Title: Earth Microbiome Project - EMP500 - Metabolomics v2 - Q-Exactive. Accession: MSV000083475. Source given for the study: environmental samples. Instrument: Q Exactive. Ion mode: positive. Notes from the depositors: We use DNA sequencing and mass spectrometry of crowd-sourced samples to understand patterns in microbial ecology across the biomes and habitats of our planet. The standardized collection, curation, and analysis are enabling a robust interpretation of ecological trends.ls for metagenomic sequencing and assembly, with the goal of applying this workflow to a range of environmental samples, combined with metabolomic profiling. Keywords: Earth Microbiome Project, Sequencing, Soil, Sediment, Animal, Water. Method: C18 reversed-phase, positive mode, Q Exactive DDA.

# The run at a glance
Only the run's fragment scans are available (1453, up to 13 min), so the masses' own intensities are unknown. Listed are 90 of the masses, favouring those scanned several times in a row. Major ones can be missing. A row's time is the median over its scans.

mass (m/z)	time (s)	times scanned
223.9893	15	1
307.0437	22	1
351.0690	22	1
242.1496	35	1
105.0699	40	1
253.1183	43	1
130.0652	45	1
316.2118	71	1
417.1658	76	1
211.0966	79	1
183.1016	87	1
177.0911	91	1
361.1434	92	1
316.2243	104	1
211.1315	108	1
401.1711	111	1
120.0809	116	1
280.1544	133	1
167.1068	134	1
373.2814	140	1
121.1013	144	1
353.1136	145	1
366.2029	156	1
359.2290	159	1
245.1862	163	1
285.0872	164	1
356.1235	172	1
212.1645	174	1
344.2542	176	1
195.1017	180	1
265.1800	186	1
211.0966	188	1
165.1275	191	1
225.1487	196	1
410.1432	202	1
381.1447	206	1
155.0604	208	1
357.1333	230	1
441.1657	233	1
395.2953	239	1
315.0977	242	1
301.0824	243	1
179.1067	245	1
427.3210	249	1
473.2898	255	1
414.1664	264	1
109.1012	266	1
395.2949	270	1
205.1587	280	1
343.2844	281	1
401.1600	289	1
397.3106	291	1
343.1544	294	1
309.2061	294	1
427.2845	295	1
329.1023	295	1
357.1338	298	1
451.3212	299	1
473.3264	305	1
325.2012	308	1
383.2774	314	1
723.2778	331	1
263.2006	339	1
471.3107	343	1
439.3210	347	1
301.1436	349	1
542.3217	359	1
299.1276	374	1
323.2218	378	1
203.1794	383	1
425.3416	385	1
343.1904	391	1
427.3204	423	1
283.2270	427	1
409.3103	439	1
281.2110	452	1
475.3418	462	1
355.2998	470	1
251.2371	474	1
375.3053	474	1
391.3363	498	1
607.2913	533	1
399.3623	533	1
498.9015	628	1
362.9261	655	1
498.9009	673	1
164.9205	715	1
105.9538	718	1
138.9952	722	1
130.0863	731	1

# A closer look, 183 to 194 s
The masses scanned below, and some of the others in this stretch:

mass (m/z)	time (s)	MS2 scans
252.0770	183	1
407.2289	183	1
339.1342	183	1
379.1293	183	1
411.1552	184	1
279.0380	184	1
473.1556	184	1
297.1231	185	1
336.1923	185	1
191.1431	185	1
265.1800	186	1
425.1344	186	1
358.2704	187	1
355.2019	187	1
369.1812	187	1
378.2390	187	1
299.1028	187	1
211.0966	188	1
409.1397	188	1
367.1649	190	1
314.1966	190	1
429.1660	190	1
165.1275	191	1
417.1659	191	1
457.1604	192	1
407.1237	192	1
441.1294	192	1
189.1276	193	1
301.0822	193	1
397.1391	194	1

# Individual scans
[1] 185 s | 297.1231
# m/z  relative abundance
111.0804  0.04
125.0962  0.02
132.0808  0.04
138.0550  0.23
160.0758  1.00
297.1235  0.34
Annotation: Ion formula C17H17N2O3+; adduct and structure open. Estimated probability 0.98.
Peak formulas, by exact mass: 297.1235 precursor | 160.0758 C10H10NO+ | 138.0550 C7H8NO2+ | 132.0808 C9H10N+

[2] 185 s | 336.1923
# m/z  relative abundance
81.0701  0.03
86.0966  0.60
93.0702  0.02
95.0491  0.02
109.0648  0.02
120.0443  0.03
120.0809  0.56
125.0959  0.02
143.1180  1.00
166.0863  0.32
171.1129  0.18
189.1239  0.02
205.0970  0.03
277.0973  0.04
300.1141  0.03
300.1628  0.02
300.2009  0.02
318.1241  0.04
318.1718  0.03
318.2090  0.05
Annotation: Likely formula C17H25N3O4 ([M+H]+, ion C17H26N3O4+). Estimated probability 0.97.
Peak formulas, by exact mass: 171.1129 C8H15N2O2+ | 166.0863 C9H12NO2+ | 143.1180 C7H15N2O+ | 120.0809 C8H10N+ | 86.0966 C5H12N+
Candidates for C17H25N3O4 [M+H]+, with the chance of each: Gly-Leu-Phe, CC(C)CC(NC(=O)CN)C(=O)NC(Cc1ccccc1)C(=O)O 20% | Leu-Gly-Phe, CC(C)CC(N)C(=O)NCC(=O)NC(Cc1ccccc1)C(=O)O 5% | Val-Ala-Phe, CC(NC(=O)C(N)C(C)C)C(=O)NC(Cc1ccccc1)C(=O)O 4% | other 71%

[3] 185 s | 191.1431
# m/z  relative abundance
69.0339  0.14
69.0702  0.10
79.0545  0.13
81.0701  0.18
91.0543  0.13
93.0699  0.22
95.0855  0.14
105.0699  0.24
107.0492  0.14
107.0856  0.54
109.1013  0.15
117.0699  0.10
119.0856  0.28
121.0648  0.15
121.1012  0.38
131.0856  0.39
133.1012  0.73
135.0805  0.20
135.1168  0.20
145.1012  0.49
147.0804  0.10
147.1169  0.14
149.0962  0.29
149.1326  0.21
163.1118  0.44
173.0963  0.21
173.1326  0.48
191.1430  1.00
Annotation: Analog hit: Dihydrojasmonic Acid | CCCCCC1C(=O)CCC1CC(=O)O | [M+H-2H2O]+ | delta +14.0157 | +CH2. That gives C13H19O+. Probably one more CH2 (methylated form or homolog); the site is not known. Treat the relationship as a lead only.
Peak formulas, by exact mass: 191.1430 precursor | 173.1326 C13H17+ loss of H2O | 163.1118 C11H15O+ loss of C2H4 | 149.1326 C11H17+ loss of C2H2O | 149.0962 C10H13O+ loss of C3H6 | 147.0804 C10H11O+ loss of C3H8 | 135.0805 C9H11O+ loss of C4H8 | 131.0856 C10H11+ loss of C3H8O | 121.0648 C8H9O+ loss of C5H10 | 119.0856 C9H11+ loss of C4H8O | 117.0699 C9H9+ loss of C4H10O | 109.1013 C8H13+ loss of C5H6O | 107.0856 C8H11+ loss of C5H8O | 107.0492 C7H7O+ loss of C6H12 | 105.0699 C8H9+ loss of C5H10O | 95.0855 C7H11+ loss of C6H8O | 93.0699 C7H9+ loss of C6H10O | 91.0543 C7H7+ | 81.0701 C6H9+ | 79.0545 C6H7+ | 69.0702 C5H9+ | 69.0339 C4H5O+

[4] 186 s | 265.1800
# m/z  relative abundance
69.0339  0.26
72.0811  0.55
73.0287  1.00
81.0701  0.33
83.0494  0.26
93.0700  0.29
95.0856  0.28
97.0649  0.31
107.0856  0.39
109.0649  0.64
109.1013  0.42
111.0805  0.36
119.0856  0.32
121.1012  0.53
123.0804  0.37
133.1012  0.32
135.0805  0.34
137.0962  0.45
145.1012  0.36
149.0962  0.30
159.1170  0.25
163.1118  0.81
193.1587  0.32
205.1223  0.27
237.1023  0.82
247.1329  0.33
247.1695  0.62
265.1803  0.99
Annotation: Ion formula C16H25O3+; adduct and structure open. Estimated probability 0.98.
Peak formulas, by exact mass: 265.1803 precursor | 247.1695 C16H23O2+ loss of H2O | 205.1223 C13H17O2+ loss of C3H8O | 193.1587 C13H21O+ loss of C3H4O2 | 163.1118 C11H15O+ | 159.1170 C12H15+ | 149.0962 C10H13O+ | 137.0962 C9H13O+ | 135.0805 C9H11O+ | 123.0804 C8H11O+ | 119.0856 C9H11+ | 111.0805 C7H11O+ | 109.1013 C8H13+ | 109.0649 C7H9O+ | 107.0856 C8H11+ | 97.0649 C6H9O+ | 95.0856 C7H11+ | 93.0700 C7H9+ | 83.0494 C5H7O+ | 81.0701 C6H9+ | 73.0287 C3H5O2+ | 69.0339 C4H5O+

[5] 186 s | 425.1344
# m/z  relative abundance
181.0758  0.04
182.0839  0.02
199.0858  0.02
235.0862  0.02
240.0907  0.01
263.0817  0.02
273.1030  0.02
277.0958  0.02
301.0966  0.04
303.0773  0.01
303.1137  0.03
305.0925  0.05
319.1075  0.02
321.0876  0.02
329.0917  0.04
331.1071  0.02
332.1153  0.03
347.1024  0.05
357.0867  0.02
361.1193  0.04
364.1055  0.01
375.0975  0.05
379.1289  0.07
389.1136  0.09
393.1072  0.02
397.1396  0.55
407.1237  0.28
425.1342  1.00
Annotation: Likely formula C22H20N2O7 ([M+H]+, ion C22H21N2O7+). Estimated probability 0.97.
Peak formulas, by exact mass: 425.1342 precursor | 407.1237 C22H19N2O6+ loss of H2O | 397.1396 C21H21N2O6+ loss of CO | 393.1072 C21H17N2O6+ loss of CH4O | 389.1136 C22H17N2O5+ loss of 2 H2O | 379.1289 C21H19N2O5+ loss of CH2O2 | 375.0975 C21H15N2O5+ | 361.1193 C21H17N2O4+ loss of CH2O2 + H2O | 357.0867 C21H13N2O4+ | 347.1024 C20H15N2O4+ loss of C2H6O3 | 329.0917 C20H13N2O3+ | 321.0876 C18H13N2O4+ | 305.0925 C18H13N2O3+ | 303.1137 C19H15N2O2+ | 301.0966 C19H13N2O2+ | 273.1030 C18H13N2O+ | 263.0817 C16H11N2O2+ | 235.0862 C15H11N2O+ | 181.0758 C12H9N2+

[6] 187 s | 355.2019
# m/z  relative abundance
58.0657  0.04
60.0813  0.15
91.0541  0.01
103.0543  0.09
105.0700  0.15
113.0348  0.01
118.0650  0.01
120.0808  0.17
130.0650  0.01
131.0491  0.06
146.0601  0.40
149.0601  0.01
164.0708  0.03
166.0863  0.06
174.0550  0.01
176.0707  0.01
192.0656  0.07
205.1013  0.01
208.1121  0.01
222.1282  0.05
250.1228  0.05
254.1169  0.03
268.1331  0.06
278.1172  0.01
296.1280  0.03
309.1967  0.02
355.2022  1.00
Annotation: Ion formula C21H27N2O3+; adduct and structure open. Estimated probability 0.94.
Peak formulas, by exact mass: 355.2022 precursor | 309.1967 C20H25N2O+ loss of CH2O2 | 296.1280 C18H18NO3+ loss of C3H9N | 268.1331 C17H18NO2+ loss of C4H9NO | 254.1169 C16H16NO2+ | 250.1228 C17H16NO+ | 222.1282 C16H16N+ | 192.0656 C10H10NO3+ | 166.0863 C9H12NO2+ | 164.0708 C9H10NO2+ | 146.0601 C9H8NO+ | 131.0491 C9H7O+ | 120.0808 C8H10N+ | 105.0700 C8H9+ | 103.0543 C8H7+ | 60.0813 C3H10N+ | 58.0657 C3H8N+

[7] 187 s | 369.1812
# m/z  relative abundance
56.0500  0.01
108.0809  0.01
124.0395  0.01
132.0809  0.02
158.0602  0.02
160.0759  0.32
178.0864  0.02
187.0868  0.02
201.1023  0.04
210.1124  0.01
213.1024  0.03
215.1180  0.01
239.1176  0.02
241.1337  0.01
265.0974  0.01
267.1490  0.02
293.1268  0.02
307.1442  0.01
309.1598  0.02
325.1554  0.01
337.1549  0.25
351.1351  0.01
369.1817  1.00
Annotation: Neutral formula C21H24N2O4 ([M+H]+); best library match Mitraphylline, SMILES C12CC3C(C(=O)OC)=COC(C)C3CN1CCC21C(O)=Nc2ccccc21.
Peak formulas, by exact mass: 369.1817 precursor | 337.1549 C20H21N2O3+ loss of CH4O | 325.1554 C19H21N2O3+ loss of C2H4O | 309.1598 C19H21N2O2+ (piece *C1=COC(C)C2CN3CCC4(C(O)=Nc5ccccc54)C3CC12) | 267.1490 C17H19N2O+ | 265.0974 C16H13N2O2+ | 241.1337 C15H17N2O+ | 239.1176 C15H15N2O+ | 215.1180 C13H15N2O+ | 213.1024 C13H13N2O+ | 210.1124 C11H16NO3+ | 201.1023 C12H13N2O+ | 187.0868 C11H11N2O+ | 178.0864 C10H12NO2+ | 160.0759 C10H10NO+ | 158.0602 C10H8NO+ | 132.0809 C9H10N+ | 124.0395 C6H6NO2+ | 108.0809 C7H10N+ | 56.0500 C3H6N+

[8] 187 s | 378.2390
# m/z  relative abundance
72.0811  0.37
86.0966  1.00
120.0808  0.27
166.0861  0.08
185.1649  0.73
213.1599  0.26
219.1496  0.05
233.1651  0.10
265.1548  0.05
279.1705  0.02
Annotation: Likely formula C20H31N3O4 ([M+H]+, ion C20H32N3O4+). Estimated probability 0.99.
Peak formulas, by exact mass: 265.1548 C14H21N2O3+ | 233.1651 C14H21N2O+ | 219.1496 C13H19N2O+ | 213.1599 C11H21N2O2+ | 185.1649 C10H21N2O+ | 166.0861 C9H12NO2+ | 120.0808 C8H10N+ | 86.0966 C5H12N+ | 72.0811 C4H10N+
Candidates for C20H31N3O4 [M+H]+, with the chance of each: Ile-Val-Phe, CCC(C)C(N)C(=O)NC(C(=O)NC(Cc1ccccc1)C(=O)O)C(C)C 44% | Leu-Val-Phe, CC(C)CC(N)C(=O)NC(C(=O)NC(Cc1ccccc1)C(=O)O)C(C)C 4% | Val-Ile-Phe, CCC(C)C(NC(=O)C(N)C(C)C)C(=O)NC(Cc1ccccc1)C(=O)O 3% | other 49%

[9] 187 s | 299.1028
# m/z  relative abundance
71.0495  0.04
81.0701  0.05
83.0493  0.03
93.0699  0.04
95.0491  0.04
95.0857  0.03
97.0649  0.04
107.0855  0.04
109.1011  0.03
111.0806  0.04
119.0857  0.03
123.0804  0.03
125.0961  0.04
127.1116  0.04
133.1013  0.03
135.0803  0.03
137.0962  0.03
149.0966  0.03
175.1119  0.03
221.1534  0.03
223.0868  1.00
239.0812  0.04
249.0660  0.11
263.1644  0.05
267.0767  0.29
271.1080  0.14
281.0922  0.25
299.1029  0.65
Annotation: Likely formula C16H14N2O4 ([M+H]+, ion C16H15N2O4+). Estimated probability 0.77.
Peak formulas, by exact mass: 299.1029 precursor | 281.0922 C16H13N2O3+ loss of H2O | 271.1080 C15H15N2O3+ loss of CO | 267.0767 C15H11N2O3+ loss of CH4O | 249.0660 C15H9N2O2+ | 239.0812 C14H11N2O2+ loss of C2H4O2 | 223.0868 C14H11N2O+ loss of C2H4O3 | 107.0855 C8H11+ | 93.0699 C7H9+ | 81.0701 C6H9+

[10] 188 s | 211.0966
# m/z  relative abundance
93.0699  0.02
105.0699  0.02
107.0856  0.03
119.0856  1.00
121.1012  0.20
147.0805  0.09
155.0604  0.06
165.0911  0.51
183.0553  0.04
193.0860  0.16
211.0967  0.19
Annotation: Likely formula C11H14O4 ([M+H]+, ion C11H15O4+). Estimated probability 0.98.
Peak formulas, by exact mass: 211.0967 precursor | 193.0860 C11H13O3+ loss of H2O | 165.0911 C10H13O2+ loss of CH2O2 | 147.0805 C10H11O+ loss of CH2O2 + H2O | 119.0856 C9H11+ loss of C2H4O4

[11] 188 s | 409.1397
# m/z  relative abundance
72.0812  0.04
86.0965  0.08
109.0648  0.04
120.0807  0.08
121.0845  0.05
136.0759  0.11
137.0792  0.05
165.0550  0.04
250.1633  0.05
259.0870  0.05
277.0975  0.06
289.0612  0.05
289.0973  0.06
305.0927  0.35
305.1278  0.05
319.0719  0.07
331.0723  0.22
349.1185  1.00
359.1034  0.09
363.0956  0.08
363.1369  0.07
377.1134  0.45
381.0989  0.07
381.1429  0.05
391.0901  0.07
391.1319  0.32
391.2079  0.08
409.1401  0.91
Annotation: Ion formula C22H21N2O6+; adduct and structure open. Estimated probability 0.98.
Peak formulas, by exact mass: 409.1401 precursor | 377.1134 C21H17N2O5+ loss of CH4O | 359.1034 C21H15N2O4+ | 349.1185 C20H17N2O4+ loss of C2H4O2 | 331.0723 C19H11N2O4+ | 319.0719 C18H11N2O4+ loss of C4H10O2 | 305.1278 C19H17N2O2+ | 305.0927 C18H13N2O3+ | 289.0973 C18H13N2O2+ | 289.0612 C17H9N2O3+ | 277.0975 C17H13N2O2+ | 259.0870 C17H11N2O+ | 165.0550 C9H9O3+ | 136.0759 C8H10NO+ | 120.0807 C8H10N+ | 109.0648 C7H9O+ | 86.0965 C5H12N+ | 72.0812 C4H10N+

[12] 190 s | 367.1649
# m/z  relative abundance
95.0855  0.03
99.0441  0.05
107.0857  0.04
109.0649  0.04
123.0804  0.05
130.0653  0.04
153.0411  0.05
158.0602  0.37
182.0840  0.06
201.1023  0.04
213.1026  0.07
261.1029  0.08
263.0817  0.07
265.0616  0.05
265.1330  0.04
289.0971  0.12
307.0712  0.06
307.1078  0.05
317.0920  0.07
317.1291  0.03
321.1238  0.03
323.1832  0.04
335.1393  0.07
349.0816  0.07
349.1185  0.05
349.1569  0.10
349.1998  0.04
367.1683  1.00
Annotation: Candidate ion formulas, none certain: C21H23N2O4+, score 0.72. The first would be C21H22N2O4 as [M+H]+. Assuming C21H23N2O4+: peaks explained: 335.1393 C20H19N2O3+, 321.1238 C19H17N2O3+, 317.1291 C20H17N2O2+, 307.1078 C18H15N2O3+, 289.0971 C18H13N2O2+, 265.1330 C17H17N2O+, 265.0616 C15H9N2O3+, 263.0817 C16H11N2O2+, 261.1029 C17H13N2O+, 213.1026 C13H13N2O+, 201.1023 C12H13N2O+, 158.0602 C10H8NO+, 130.0653 C9H8N+, 123.0804 C8H11O+, 109.0649 C7H9O+, 107.0857 C8H11+, 99.0441 C5H7O2+, 95.0855 C7H11+. Neutral losses: CH4O to 335.1393.

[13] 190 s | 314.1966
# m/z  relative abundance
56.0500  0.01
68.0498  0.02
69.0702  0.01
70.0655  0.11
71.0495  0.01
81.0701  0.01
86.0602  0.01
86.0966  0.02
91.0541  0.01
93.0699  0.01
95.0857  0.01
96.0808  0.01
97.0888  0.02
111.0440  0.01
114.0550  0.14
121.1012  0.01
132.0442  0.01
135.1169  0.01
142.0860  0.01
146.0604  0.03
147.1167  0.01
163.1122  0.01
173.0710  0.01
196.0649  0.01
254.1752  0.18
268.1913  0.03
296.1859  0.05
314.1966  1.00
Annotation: Ion formula C16H28NO5+; adduct and structure open. Estimated probability 0.97.
Peak formulas, by exact mass: 314.1966 precursor | 296.1859 C16H26NO4+ loss of H2O | 268.1913 C15H26NO3+ loss of CH2O2 | 254.1752 C14H24NO3+ loss of C2H4O2 | 163.1122 C11H15O+ | 146.0604 C9H8NO+ | 142.0860 C7H12NO2+ | 132.0442 C8H6NO+ | 114.0550 C5H8NO2+ | 96.0808 C6H10N+ | 95.0857 C7H11+ | 91.0541 C7H7+ | 86.0966 C5H12N+ | 86.0602 C4H8NO+ | 81.0701 C6H9+ | 71.0495 C4H7O+ | 70.0655 C4H8N+ | 69.0702 C5H9+ | 68.0498 C4H6N+ | 56.0500 C3H6N+

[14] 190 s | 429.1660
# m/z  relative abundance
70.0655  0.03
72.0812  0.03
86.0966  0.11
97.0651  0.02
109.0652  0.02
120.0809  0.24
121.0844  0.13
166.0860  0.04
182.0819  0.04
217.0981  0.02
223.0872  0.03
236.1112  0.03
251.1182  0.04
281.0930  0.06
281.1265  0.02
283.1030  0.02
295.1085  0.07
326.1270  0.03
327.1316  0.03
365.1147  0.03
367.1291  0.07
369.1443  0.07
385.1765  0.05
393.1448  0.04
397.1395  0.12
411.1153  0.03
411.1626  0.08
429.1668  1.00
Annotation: Ion formula probably C22H25N2O7+. Estimated probability 0.85.
Peak formulas, by exact mass: 429.1668 precursor | 397.1395 C21H21N2O6+ loss of CH4O | 393.1448 C22H21N2O5+ loss of 2 H2O | 385.1765 C21H25N2O5+ loss of CO2 | 369.1443 C20H21N2O5+ loss of C2H4O2 | 367.1291 C20H19N2O5+ loss of C2H6O2 | 327.1316 C15H21NO7+• | 326.1270 C18H18N2O4+• | 295.1085 C17H15N2O3+ | 281.0930 C16H13N2O3+ | 251.1182 C16H15N2O+ | 223.0872 C14H11N2O+ | 217.0981 C12H13N2O2+ | 182.0819 C9H12NO3+ | 166.0860 C9H12NO2+ | 120.0809 C8H10N+ | 109.0652 C7H9O+ | 97.0651 C6H9O+ | 86.0966 C5H12N+ | 72.0812 C4H10N+ | 70.0655 C4H8N+

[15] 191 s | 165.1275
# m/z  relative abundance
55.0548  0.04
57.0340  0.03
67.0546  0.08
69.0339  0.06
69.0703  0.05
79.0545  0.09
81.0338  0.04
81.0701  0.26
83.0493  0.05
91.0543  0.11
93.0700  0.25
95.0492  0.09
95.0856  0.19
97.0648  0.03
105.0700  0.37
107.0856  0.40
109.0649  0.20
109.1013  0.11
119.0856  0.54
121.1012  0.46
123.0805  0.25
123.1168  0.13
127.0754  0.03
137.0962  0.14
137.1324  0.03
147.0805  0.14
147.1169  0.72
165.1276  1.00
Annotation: Likely formula C11H16O ([M+H]+, ion C11H17O+). Estimated probability 0.81.
Peak formulas, by exact mass: 165.1276 precursor | 137.0962 C9H13O+ loss of C2H4 | 123.1168 C9H15+ loss of C2H2O | 123.0805 C8H11O+ loss of C3H6 | 119.0856 C9H11+ loss of C2H6O | 109.1013 C8H13+ loss of C3H4O | 109.0649 C7H9O+ loss of C4H8 | 107.0856 C8H11+ loss of C3H6O | 105.0700 C8H9+ loss of C3H8O | 97.0648 C6H9O+ loss of C5H8 | 95.0856 C7H11+ loss of C4H6O | 95.0492 C6H7O+ loss of C5H10 | 93.0700 C7H9+ loss of C4H8O | 91.0543 C7H7+ loss of C4H10O | 83.0493 C5H7O+ loss of C6H10 | 81.0701 C6H9+ loss of C5H8O | 81.0338 C5H5O+ loss of C6H12 | 79.0545 C6H7+ loss of C5H10O | 69.0703 C5H9+ loss of C6H8O | 69.0339 C4H5O+ loss of C7H12 | 67.0546 C5H7+ loss of C6H10O | 57.0340 C3H5O+ | 55.0548 C4H7+
Candidates for C11H16O [M+H]+, with the chance of each: bicyclo[5.3.1]undec-7-en-2-one, O=C1CCCCC2=CCCC1C2 10% | other 90%

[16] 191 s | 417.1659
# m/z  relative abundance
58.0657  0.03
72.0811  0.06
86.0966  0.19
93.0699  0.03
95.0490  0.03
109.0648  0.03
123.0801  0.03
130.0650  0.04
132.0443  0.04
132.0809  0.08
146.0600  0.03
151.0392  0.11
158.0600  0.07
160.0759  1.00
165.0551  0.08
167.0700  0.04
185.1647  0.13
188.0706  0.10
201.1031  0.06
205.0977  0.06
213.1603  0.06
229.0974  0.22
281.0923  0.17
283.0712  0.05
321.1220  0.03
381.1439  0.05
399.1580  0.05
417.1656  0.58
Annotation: Ion formula probably C21H25N2O7+. Estimated probability 0.80.
Peak formulas, by exact mass: 417.1656 precursor | 381.1439 C21H21N2O5+ loss of 2 H2O | 283.0712 C15H11N2O4+ | 281.0923 C16H13N2O3+ | 229.0974 C13H13N2O2+ | 205.0977 C11H13N2O2+ | 201.1031 C12H13N2O+ | 188.0706 C11H10NO2+ | 165.0551 C9H9O3+ | 160.0759 C10H10NO+ | 158.0600 C10H8NO+ | 151.0392 C8H7O3+ | 132.0809 C9H10N+ | 132.0443 C8H6NO+ | 86.0966 C5H12N+ | 72.0811 C4H10N+

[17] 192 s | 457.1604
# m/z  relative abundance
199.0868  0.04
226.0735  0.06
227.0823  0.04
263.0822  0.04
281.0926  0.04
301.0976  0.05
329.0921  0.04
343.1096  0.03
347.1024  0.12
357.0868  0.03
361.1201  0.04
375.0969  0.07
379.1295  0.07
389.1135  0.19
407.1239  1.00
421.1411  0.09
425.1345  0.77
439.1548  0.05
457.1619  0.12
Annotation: Likely formula C23H24N2O8 ([M+H]+, ion C23H25N2O8+). Estimated probability 0.96.
Peak formulas, by exact mass: 457.1619 precursor | 425.1345 C22H21N2O7+ loss of CH4O | 407.1239 C22H19N2O6+ | 389.1135 C22H17N2O5+ | 379.1295 C21H19N2O5+ loss of C2H6O3 | 375.0969 C21H15N2O5+ | 347.1024 C20H15N2O4+ | 281.0926 C16H13N2O3+ | 263.0822 C16H11N2O2+

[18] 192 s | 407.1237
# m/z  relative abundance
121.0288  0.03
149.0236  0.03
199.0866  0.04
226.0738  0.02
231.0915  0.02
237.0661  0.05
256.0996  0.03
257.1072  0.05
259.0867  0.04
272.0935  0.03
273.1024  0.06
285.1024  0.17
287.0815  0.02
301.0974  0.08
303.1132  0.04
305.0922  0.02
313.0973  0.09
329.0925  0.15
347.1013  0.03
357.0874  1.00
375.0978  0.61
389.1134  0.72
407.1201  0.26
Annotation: Likely formula C22H18N2O6 ([M+H]+, ion C22H19N2O6+). Estimated probability 0.79.
Peak formulas, by exact mass: 407.1201 precursor | 389.1134 C22H17N2O5+ loss of H2O | 375.0978 C21H15N2O5+ loss of CH4O | 357.0874 C21H13N2O4+ | 329.0925 C20H13N2O3+ loss of C2H6O3 | 313.0973 C20H13N2O2+ loss of C2H6O4 | 301.0974 C19H13N2O2+ | 285.1024 C19H13N2O+ | 273.1024 C18H13N2O+ | 259.0867 C17H11N2O+ | 257.1072 C18H13N2+ | 237.0661 C14H9N2O2+

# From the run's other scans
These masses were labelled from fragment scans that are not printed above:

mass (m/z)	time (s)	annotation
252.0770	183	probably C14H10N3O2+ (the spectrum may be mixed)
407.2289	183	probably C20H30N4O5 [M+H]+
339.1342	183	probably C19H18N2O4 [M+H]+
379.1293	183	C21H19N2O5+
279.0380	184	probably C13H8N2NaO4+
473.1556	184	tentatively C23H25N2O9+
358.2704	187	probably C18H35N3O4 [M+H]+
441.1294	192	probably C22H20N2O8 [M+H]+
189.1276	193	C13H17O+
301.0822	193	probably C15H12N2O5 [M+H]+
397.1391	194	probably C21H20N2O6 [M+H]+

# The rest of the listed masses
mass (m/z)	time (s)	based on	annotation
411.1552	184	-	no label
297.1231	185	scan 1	C17H17N2O3+
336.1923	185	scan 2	probably C17H25N3O4 [M+H]+
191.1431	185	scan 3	C13H19O+
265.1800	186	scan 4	C16H25O3+
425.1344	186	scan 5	probably C22H20N2O7 [M+H]+
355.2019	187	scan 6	C21H27N2O3+
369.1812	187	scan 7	putatively Mitraphylline, C21H24N2O4 [M+H]+
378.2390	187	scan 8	probably C20H31N3O4 [M+H]+
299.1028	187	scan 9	probably C16H14N2O4 [M+H]+
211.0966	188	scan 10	probably C11H14O4 [M+H]+
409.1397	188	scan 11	C22H21N2O6+
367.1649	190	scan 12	no label
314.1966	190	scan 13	C16H28NO5+
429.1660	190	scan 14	tentatively C22H25N2O7+
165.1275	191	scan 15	probably C11H16O [M+H]+
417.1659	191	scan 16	tentatively C21H25N2O7+
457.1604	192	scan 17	probably C23H24N2O8 [M+H]+
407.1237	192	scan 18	probably C22H18N2O6 [M+H]+